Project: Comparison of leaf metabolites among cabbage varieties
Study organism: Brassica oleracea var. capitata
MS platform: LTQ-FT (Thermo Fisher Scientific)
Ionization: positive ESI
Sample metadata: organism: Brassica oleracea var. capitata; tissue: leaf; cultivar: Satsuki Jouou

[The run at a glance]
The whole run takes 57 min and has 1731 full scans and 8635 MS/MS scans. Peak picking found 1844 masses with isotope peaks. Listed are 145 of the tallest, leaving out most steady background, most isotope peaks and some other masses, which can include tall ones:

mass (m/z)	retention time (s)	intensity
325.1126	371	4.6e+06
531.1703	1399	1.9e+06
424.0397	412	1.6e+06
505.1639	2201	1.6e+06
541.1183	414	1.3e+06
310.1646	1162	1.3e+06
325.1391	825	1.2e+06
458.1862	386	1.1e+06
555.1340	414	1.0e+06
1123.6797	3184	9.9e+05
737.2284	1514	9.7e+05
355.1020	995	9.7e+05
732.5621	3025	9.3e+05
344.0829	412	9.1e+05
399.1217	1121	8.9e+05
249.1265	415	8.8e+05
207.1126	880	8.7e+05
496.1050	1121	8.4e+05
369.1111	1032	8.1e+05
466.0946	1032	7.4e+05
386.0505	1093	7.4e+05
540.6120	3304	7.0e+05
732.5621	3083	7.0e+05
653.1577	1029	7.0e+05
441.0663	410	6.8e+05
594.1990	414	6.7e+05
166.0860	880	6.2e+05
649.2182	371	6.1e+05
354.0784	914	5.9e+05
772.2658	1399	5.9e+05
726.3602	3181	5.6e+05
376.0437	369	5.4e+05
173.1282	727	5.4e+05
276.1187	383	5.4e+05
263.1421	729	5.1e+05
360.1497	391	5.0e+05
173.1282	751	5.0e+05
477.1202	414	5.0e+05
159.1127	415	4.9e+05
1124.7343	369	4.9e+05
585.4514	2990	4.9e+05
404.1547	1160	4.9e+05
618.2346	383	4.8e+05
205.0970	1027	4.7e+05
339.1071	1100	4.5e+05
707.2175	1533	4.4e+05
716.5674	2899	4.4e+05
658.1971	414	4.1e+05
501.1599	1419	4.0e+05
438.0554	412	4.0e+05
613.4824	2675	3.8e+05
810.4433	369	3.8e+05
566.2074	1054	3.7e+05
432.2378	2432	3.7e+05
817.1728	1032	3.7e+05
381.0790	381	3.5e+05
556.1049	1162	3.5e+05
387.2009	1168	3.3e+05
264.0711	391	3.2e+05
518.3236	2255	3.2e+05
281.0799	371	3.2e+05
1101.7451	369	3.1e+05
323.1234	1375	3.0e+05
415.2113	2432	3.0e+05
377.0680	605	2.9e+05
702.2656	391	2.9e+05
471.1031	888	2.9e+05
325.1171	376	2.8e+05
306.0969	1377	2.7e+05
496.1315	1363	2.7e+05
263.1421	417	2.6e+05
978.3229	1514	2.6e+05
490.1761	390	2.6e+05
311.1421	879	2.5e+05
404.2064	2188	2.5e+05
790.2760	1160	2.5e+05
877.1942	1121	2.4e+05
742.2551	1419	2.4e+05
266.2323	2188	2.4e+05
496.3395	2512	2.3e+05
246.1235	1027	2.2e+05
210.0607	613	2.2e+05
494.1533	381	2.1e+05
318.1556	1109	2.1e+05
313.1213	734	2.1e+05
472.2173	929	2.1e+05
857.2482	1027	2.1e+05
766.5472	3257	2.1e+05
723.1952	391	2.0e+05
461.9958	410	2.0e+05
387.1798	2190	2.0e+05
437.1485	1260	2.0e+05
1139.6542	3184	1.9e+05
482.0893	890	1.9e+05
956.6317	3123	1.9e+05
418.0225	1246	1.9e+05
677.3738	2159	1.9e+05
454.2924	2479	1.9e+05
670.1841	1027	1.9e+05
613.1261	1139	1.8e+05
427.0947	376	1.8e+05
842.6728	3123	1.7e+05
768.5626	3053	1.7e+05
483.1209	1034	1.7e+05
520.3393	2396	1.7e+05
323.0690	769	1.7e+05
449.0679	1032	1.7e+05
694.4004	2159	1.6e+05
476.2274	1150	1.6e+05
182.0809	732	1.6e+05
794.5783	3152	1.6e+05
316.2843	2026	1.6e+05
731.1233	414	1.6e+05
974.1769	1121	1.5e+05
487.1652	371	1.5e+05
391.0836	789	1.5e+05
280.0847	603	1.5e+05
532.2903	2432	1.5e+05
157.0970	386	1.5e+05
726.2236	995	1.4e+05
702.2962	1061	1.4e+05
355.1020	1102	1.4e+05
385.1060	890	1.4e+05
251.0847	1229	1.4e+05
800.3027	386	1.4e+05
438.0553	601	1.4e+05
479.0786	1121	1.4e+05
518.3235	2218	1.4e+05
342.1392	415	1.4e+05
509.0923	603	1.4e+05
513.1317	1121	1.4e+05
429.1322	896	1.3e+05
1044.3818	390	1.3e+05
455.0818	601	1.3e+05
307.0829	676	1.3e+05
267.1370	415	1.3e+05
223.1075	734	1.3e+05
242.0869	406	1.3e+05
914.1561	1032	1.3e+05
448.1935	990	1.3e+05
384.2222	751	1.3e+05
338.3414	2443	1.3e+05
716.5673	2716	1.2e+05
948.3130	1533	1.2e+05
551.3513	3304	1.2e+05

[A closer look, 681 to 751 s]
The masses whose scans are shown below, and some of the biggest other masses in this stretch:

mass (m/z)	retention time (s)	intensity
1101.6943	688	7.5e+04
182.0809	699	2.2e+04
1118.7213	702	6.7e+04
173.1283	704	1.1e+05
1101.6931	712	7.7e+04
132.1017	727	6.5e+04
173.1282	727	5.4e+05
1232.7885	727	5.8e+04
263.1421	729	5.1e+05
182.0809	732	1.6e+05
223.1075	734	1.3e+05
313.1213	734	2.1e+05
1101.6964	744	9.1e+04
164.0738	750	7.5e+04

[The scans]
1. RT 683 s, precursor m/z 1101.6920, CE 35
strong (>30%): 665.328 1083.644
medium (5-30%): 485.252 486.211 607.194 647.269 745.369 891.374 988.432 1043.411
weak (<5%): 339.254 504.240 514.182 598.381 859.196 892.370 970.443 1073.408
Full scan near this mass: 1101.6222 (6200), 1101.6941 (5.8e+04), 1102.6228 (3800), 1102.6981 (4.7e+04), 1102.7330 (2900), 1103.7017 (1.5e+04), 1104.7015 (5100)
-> Tentatively Aureobasidin A, CCC(C)C1NC(=O)C2CCCN2C(=O)C(Cc2ccccc2)N(C)C(=O)C(Cc2ccccc2)NC(=O)C(C(C)C)N(C)C(=O)C(C(C)CC)OC(=O)C(C(C)(C)O)N(C)C(=O)C(CC(C)C)NC(=O)C(C(C)C)N(C)C1=O or a related isomer (C60H92N8O11, [M+H]+). This scan alone may not settle the call. (p = 0.52)

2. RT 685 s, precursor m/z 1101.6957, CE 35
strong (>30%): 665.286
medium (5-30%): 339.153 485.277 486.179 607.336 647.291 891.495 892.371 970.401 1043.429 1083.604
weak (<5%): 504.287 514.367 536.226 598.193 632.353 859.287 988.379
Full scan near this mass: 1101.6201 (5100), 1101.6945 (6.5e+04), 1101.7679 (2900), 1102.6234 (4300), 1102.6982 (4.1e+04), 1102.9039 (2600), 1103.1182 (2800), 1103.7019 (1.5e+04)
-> Tentatively Aureobasidin A, CCC(C)C1NC(=O)C2CCCN2C(=O)C(Cc2ccccc2)N(C)C(=O)C(Cc2ccccc2)NC(=O)C(C(C)C)N(C)C(=O)C(C(C)CC)OC(=O)C(C(C)(C)O)N(C)C(=O)C(CC(C)C)NC(=O)C(C(C)C)N(C)C1=O or a related isomer (C60H92N8O11, [M+H]+). This scan alone may not settle the call. (p = 0.52).
Peak formulas, by exact mass:
- 891.495 C46H67N8O10+

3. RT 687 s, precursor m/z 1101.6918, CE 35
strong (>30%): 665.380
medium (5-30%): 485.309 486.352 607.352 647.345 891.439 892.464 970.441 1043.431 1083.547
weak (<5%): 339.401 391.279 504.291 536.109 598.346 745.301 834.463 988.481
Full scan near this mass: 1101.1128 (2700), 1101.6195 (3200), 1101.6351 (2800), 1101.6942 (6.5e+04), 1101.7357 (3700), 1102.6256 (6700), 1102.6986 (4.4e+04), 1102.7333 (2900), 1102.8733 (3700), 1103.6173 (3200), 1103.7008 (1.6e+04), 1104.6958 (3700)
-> Tentatively Aureobasidin A, CCC(C)C1NC(=O)C2CCCN2C(=O)C(Cc2ccccc2)N(C)C(=O)C(Cc2ccccc2)NC(=O)C(C(C)C)N(C)C(=O)C(C(C)CC)OC(=O)C(C(C)(C)O)N(C)C(=O)C(CC(C)C)NC(=O)C(C(C)C)N(C)C1=O or a related isomer (C60H92N8O11, [M+H]+). (p = 0.56).
Peak formulas, by exact mass:
- 339.401 C24H51+

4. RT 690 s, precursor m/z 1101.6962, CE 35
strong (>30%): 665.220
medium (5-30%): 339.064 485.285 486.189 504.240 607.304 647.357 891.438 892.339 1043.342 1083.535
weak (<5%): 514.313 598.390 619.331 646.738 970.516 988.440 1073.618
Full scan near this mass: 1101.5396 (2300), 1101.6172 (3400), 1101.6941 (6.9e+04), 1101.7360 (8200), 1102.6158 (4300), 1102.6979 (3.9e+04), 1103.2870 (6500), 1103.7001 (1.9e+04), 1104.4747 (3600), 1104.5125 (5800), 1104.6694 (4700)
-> Tentatively Aureobasidin A, CCC(C)C1NC(=O)C2CCCN2C(=O)C(Cc2ccccc2)N(C)C(=O)C(Cc2ccccc2)NC(=O)C(C(C)C)N(C)C(=O)C(C(C)CC)OC(=O)C(C(C)(C)O)N(C)C(=O)C(CC(C)C)NC(=O)C(C(C)C)N(C)C1=O or a related isomer (C60H92N8O11, [M+H]+). (p = 0.52).
Peak formulas, by exact mass:
- 665.220 C31H33N6O11+
Candidates for C60H92N8O11 [M+H]+, with the chance of each:
- Aureobasidin A, CCC(C)C1NC(=O)C2CCCN2C(=O)C(Cc2ccccc2)N(C)C(=O)C(Cc2ccccc2)NC(=O)C(C(C)C)N(C)C(=O)C(C(C)CC)OC(=O)C(C(C)(C)O)N(C)C(=O)C(CC(C)C)NC(=O)C(C(C)C)N(C)C1=O: 32%
- CCC(C)C1OC(=O)C(C(C)(C)O)N(C)C(=O)C(CC(C)C)NC(=O)C(C(C)C)N(C)C(=O)C(CC(C)C)NC(=O)C2CCCN2C(=O)C(Cc2ccccc2)N(C)C(=O)C(Cc2ccccc2)NC(=O)C(C(C)C)N(C)C1=O: 4%
- other: 64%

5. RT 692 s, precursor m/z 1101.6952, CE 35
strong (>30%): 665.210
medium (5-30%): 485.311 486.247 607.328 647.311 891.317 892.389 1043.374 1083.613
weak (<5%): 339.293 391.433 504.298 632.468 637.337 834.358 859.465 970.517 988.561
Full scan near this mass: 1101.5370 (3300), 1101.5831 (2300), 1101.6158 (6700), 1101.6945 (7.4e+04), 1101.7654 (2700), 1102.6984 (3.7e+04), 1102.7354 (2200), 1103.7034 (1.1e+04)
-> Tentatively Aureobasidin A, CCC(C)C1NC(=O)C2CCCN2C(=O)C(Cc2ccccc2)N(C)C(=O)C(Cc2ccccc2)NC(=O)C(C(C)C)N(C)C(=O)C(C(C)CC)OC(=O)C(C(C)(C)O)N(C)C(=O)C(CC(C)C)NC(=O)C(C(C)C)N(C)C1=O or a related isomer (C60H92N8O11, [M+H]+). (p = 0.56)

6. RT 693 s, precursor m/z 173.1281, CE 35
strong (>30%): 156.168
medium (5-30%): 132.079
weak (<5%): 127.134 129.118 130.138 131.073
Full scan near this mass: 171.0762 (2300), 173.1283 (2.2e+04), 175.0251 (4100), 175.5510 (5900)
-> Composition C8H17N2O2+; not identified further. This scan alone may not settle the call. Some main peaks are unassigned, so the spectrum may be mixed.

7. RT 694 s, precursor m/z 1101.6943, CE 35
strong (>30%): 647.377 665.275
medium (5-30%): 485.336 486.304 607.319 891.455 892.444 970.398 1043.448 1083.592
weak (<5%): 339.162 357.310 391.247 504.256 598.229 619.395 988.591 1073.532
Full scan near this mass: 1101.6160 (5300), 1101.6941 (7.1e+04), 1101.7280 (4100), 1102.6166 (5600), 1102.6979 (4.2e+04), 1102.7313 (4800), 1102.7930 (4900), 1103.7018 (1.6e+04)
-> Tentatively Aureobasidin A, CCC(C)C1NC(=O)C2CCCN2C(=O)C(Cc2ccccc2)N(C)C(=O)C(Cc2ccccc2)NC(=O)C(C(C)C)N(C)C(=O)C(C(C)CC)OC(=O)C(C(C)(C)O)N(C)C(=O)C(CC(C)C)NC(=O)C(C(C)C)N(C)C1=O or a related isomer (C60H92N8O11, [M+H]+). This scan alone may not settle the call. (p = 0.52).
Peak formulas, by exact mass:
- 891.455 C45H63N8O11+

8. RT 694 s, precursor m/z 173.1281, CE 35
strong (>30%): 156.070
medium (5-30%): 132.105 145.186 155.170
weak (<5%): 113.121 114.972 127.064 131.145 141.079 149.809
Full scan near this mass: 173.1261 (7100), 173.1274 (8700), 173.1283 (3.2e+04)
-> Ion formula probably C8H17N2O2+. This scan alone may not settle the call. Some main peaks are unassigned, so the spectrum may be mixed.

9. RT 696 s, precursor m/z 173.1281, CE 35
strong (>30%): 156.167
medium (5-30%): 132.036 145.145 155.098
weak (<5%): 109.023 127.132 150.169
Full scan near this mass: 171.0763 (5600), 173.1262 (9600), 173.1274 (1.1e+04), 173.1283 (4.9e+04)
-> Ion formula probably C8H17N2O2+. This scan alone may not settle the call. Some main peaks are unassigned, so the spectrum may be mixed.

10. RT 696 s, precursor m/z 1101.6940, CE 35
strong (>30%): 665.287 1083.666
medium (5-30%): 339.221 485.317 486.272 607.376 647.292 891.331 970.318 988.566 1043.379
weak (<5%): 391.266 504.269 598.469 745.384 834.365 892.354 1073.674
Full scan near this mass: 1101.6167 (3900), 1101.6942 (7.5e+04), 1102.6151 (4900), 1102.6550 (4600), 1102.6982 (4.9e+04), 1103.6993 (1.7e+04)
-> Tentatively Aureobasidin A, CCC(C)C1NC(=O)C2CCCN2C(=O)C(Cc2ccccc2)N(C)C(=O)C(Cc2ccccc2)NC(=O)C(C(C)C)N(C)C(=O)C(C(C)CC)OC(=O)C(C(C)(C)O)N(C)C(=O)C(CC(C)C)NC(=O)C(C(C)C)N(C)C1=O or a related isomer (C60H92N8O11, [M+H]+). (p = 0.56)

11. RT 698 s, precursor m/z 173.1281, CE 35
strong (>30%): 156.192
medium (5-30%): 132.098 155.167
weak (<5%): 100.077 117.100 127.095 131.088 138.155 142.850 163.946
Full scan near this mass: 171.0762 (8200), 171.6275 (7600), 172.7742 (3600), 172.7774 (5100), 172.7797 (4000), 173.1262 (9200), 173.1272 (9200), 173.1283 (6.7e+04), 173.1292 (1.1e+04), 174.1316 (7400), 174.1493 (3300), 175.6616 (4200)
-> Ion formula probably C8H17N2O2+. This scan alone may not settle the call. Some main peaks are unassigned, so the spectrum may be mixed.

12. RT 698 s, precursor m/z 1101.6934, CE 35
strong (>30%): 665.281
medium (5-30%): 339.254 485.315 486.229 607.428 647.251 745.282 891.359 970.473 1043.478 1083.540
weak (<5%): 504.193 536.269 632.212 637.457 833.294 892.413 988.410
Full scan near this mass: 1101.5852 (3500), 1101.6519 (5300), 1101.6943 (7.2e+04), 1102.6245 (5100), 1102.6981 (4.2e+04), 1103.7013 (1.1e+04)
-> Tentatively Aureobasidin A, CCC(C)C1NC(=O)C2CCCN2C(=O)C(Cc2ccccc2)N(C)C(=O)C(Cc2ccccc2)NC(=O)C(C(C)C)N(C)C(=O)C(C(C)CC)OC(=O)C(C(C)(C)O)N(C)C(=O)C(CC(C)C)NC(=O)C(C(C)C)N(C)C1=O or a related isomer (C60H92N8O11, [M+H]+). (p = 0.56).
Peak formulas, by exact mass:
- 665.281 C34H41N4O10+

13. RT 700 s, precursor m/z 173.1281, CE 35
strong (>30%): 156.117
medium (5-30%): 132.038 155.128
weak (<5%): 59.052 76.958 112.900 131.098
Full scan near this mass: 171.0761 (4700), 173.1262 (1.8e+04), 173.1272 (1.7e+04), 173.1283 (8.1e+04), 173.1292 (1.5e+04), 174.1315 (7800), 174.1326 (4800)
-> Ion formula probably C8H17N2O2+. This scan alone may not settle the call. Some main peaks are unassigned, so the spectrum may be mixed.

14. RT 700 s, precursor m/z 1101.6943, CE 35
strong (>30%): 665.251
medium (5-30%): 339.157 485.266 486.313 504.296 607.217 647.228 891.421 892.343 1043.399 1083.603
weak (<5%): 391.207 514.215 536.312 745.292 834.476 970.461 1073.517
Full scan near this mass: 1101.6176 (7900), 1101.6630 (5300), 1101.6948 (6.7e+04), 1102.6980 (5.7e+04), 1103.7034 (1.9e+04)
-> Tentatively Aureobasidin A, CCC(C)C1NC(=O)C2CCCN2C(=O)C(Cc2ccccc2)N(C)C(=O)C(Cc2ccccc2)NC(=O)C(C(C)C)N(C)C(=O)C(C(C)CC)OC(=O)C(C(C)(C)O)N(C)C(=O)C(CC(C)C)NC(=O)C(C(C)C)N(C)C1=O or a related isomer (C60H92N8O11, [M+H]+). This scan alone may not settle the call. (p = 0.52)

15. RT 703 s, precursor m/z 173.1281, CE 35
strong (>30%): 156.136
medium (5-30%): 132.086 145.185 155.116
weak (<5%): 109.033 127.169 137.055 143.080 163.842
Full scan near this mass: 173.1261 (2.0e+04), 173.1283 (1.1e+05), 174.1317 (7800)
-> Ion formula probably C8H17N2O2+. This scan alone may not settle the call. Some main peaks are unassigned, so the spectrum may be mixed.

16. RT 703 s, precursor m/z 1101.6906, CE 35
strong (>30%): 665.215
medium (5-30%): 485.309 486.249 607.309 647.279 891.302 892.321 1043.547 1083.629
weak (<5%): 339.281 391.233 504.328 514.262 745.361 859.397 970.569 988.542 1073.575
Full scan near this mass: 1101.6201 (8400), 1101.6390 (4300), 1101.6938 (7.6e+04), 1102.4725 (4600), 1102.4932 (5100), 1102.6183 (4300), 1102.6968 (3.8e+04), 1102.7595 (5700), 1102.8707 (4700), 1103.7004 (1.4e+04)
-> Tentatively Aureobasidin A, CCC(C)C1NC(=O)C2CCCN2C(=O)C(Cc2ccccc2)N(C)C(=O)C(Cc2ccccc2)NC(=O)C(C(C)C)N(C)C(=O)C(C(C)CC)OC(=O)C(C(C)(C)O)N(C)C(=O)C(CC(C)C)NC(=O)C(C(C)C)N(C)C1=O or a related isomer (C60H92N8O11, [M+H]+). This scan alone may not settle the call. (p = 0.52).
Peak formulas, by exact mass:
- 665.215 C31H33N6O11+

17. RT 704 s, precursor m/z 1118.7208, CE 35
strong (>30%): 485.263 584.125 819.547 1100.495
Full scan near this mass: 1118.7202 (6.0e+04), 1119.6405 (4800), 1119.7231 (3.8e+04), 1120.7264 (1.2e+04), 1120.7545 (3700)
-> Ion formula probably C60H96N9O11+. Another ion of the same compound would help confirm this. Some main peaks are unassigned, so the spectrum may be mixed.

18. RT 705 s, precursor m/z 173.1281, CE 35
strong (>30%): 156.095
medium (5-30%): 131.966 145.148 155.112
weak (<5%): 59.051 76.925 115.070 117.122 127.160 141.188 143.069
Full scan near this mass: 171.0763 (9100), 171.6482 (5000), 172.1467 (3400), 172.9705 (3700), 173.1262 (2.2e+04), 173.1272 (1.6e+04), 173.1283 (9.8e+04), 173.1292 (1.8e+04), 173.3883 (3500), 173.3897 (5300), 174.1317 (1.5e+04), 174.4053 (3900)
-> Ion formula probably C8H17N2O2+. This scan alone may not settle the call. Some main peaks are unassigned, so the spectrum may be mixed.

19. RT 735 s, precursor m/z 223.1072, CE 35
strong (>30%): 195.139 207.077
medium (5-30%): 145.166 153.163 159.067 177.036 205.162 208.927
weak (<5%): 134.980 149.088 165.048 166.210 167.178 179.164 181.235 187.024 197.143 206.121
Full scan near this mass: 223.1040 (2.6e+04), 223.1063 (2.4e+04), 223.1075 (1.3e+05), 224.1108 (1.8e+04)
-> Ion formula probably C11H15N2O3+. Another ion of the same compound would help confirm this. (p = 0.59).
Peak formulas, by exact mass:
- 207.077 C10H11N2O3+ (CH4 lost)

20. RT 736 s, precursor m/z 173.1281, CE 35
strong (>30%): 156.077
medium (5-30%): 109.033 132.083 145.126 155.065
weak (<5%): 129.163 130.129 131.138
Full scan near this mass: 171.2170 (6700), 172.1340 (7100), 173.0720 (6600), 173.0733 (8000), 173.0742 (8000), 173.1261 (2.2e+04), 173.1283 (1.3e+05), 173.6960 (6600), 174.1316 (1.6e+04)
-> Ion formula probably C8H17N2O2+. This scan alone may not settle the call. Some main peaks are unassigned, so the spectrum may be mixed.

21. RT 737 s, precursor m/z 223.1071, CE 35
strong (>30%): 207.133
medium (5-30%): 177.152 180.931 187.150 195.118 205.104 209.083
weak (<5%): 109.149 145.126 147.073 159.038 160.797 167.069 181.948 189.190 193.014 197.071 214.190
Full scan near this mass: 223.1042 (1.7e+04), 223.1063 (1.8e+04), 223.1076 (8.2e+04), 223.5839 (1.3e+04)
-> Ion formula probably C11H15N2O3+. Another ion of the same compound would help confirm this. Some main peaks are unassigned, so the spectrum may be mixed.

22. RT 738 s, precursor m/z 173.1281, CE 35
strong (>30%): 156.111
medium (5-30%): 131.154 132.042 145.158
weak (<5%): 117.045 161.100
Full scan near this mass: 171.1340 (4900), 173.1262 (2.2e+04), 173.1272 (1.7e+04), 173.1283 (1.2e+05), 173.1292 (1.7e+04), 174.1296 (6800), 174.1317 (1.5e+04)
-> Composition C8H17N2O2+; not identified further. This scan alone may not settle the call. Some main peaks are unassigned, so the spectrum may be mixed.

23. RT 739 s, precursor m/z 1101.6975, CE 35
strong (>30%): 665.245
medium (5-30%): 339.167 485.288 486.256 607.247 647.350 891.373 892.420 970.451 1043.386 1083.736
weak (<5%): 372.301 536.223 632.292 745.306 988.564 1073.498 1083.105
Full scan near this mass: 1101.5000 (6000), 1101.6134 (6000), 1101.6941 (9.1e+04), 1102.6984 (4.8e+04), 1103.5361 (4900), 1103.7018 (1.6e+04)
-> Tentatively Aureobasidin A, CCC(C)C1NC(=O)C2CCCN2C(=O)C(Cc2ccccc2)N(C)C(=O)C(Cc2ccccc2)NC(=O)C(C(C)C)N(C)C(=O)C(C(C)CC)OC(=O)C(C(C)(C)O)N(C)C(=O)C(CC(C)C)NC(=O)C(C(C)C)N(C)C1=O or a related isomer (C60H92N8O11, [M+H]+). (p = 0.52).
Peak formulas, by exact mass:
- 665.245 C33H37N4O11+
Candidates for C60H92N8O11 [M+H]+, with the chance of each:
- Aureobasidin A, CCC(C)C1NC(=O)C2CCCN2C(=O)C(Cc2ccccc2)N(C)C(=O)C(Cc2ccccc2)NC(=O)C(C(C)C)N(C)C(=O)C(C(C)CC)OC(=O)C(C(C)(C)O)N(C)C(=O)C(CC(C)C)NC(=O)C(C(C)C)N(C)C1=O: 41%
- other: 59%

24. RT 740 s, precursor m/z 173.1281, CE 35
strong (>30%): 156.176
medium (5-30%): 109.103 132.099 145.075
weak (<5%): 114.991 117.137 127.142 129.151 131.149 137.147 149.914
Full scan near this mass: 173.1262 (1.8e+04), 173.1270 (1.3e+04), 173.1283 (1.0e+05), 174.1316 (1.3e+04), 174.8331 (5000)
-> Composition C8H17N2O2+; not identified further. This scan alone may not settle the call. Some main peaks are unassigned, so the spectrum may be mixed.

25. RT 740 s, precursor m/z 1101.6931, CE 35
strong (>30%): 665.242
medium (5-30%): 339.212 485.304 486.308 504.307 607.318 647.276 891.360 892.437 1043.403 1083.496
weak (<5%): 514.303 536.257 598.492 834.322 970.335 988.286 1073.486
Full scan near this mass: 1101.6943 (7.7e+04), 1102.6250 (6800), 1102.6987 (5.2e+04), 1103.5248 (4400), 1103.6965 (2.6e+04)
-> Tentatively Aureobasidin A, CCC(C)C1NC(=O)C2CCCN2C(=O)C(Cc2ccccc2)N(C)C(=O)C(Cc2ccccc2)NC(=O)C(C(C)C)N(C)C(=O)C(C(C)CC)OC(=O)C(C(C)(C)O)N(C)C(=O)C(CC(C)C)NC(=O)C(C(C)C)N(C)C1=O or a related isomer (C60H92N8O11, [M+H]+). (p = 0.56).
Peak formulas, by exact mass:
- 665.242 C33H37N4O11+

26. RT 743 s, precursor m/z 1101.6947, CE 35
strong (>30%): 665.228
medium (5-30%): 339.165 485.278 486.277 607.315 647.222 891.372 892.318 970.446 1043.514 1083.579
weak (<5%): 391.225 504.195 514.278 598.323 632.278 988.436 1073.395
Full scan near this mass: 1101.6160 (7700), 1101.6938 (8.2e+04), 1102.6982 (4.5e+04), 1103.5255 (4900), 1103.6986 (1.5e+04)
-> Tentatively Aureobasidin A, CCC(C)C1NC(=O)C2CCCN2C(=O)C(Cc2ccccc2)N(C)C(=O)C(Cc2ccccc2)NC(=O)C(C(C)C)N(C)C(=O)C(C(C)CC)OC(=O)C(C(C)(C)O)N(C)C(=O)C(CC(C)C)NC(=O)C(C(C)C)N(C)C1=O or a related isomer (C60H92N8O11, [M+H]+). This scan alone may not settle the call. (p = 0.52).
Peak formulas, by exact mass:
- 665.228 C30H33N8O10+

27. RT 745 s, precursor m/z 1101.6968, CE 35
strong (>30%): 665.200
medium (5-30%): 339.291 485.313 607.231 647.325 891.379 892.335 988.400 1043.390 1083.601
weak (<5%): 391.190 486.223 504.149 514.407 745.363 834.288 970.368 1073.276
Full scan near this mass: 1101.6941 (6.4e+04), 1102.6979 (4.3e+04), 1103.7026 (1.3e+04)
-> Tentatively Aureobasidin A, CCC(C)C1NC(=O)C2CCCN2C(=O)C(Cc2ccccc2)N(C)C(=O)C(Cc2ccccc2)NC(=O)C(C(C)C)N(C)C(=O)C(C(C)CC)OC(=O)C(C(C)(C)O)N(C)C(=O)C(CC(C)C)NC(=O)C(C(C)C)N(C)C1=O or a related isomer (C60H92N8O11, [M+H]+). This scan alone may not settle the call. (p = 0.52).
Peak formulas, by exact mass:
- 339.291 C21H39O3+
- 665.200 C29H29N8O11+

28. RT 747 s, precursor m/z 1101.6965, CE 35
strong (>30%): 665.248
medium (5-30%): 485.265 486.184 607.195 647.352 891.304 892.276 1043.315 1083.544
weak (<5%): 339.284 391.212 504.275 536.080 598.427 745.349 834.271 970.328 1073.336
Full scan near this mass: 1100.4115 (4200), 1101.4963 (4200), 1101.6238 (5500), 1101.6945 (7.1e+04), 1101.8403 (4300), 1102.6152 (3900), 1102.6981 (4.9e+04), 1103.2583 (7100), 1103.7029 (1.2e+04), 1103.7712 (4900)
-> Tentatively Aureobasidin A, CCC(C)C1NC(=O)C2CCCN2C(=O)C(Cc2ccccc2)N(C)C(=O)C(Cc2ccccc2)NC(=O)C(C(C)C)N(C)C(=O)C(C(C)CC)OC(=O)C(C(C)(C)O)N(C)C(=O)C(CC(C)C)NC(=O)C(C(C)C)N(C)C1=O or a related isomer (C60H92N8O11, [M+H]+). This scan alone may not settle the call. (p = 0.52).
Peak formulas, by exact mass:
- 665.248 C33H37N4O11+

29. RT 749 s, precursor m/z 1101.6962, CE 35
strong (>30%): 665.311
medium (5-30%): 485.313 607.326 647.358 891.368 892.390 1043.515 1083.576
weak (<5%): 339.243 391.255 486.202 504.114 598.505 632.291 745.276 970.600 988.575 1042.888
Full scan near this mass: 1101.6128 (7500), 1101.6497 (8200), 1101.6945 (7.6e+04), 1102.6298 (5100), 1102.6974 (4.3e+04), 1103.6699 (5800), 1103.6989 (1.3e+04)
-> Tentatively Aureobasidin A, CCC(C)C1NC(=O)C2CCCN2C(=O)C(Cc2ccccc2)N(C)C(=O)C(Cc2ccccc2)NC(=O)C(C(C)C)N(C)C(=O)C(C(C)CC)OC(=O)C(C(C)(C)O)N(C)C(=O)C(CC(C)C)NC(=O)C(C(C)C)N(C)C1=O or a related isomer (C60H92N8O11, [M+H]+). (p = 0.56)

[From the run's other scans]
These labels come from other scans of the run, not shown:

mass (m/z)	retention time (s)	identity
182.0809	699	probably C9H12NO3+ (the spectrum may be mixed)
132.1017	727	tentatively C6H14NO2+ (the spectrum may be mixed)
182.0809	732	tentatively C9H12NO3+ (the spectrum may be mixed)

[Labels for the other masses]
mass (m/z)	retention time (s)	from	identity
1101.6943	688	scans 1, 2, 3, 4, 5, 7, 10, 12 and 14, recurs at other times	tentatively Aureobasidin A or an isomer, C60H92N8O11 [M+H]+ (perhaps background, or a peak's tail)
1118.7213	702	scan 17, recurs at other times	tentatively C60H96N9O11+ (the spectrum may be mixed) (perhaps background, or a peak's tail)
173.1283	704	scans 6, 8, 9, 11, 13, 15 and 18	probably C8H17N2O2+ (the spectrum may be mixed)
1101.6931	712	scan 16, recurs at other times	tentatively Aureobasidin A or an isomer, C60H92N8O11 [M+H]+ (perhaps background, or a peak's tail)
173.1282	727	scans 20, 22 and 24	tentatively C8H17N2O2+ (the spectrum may be mixed)
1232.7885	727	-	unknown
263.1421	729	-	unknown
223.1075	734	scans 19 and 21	tentatively C11H15N2O3+
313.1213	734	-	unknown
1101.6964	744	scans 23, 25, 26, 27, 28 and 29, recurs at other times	tentatively Aureobasidin A or an isomer, C60H92N8O11 [M+H]+ (perhaps background, or a peak's tail)
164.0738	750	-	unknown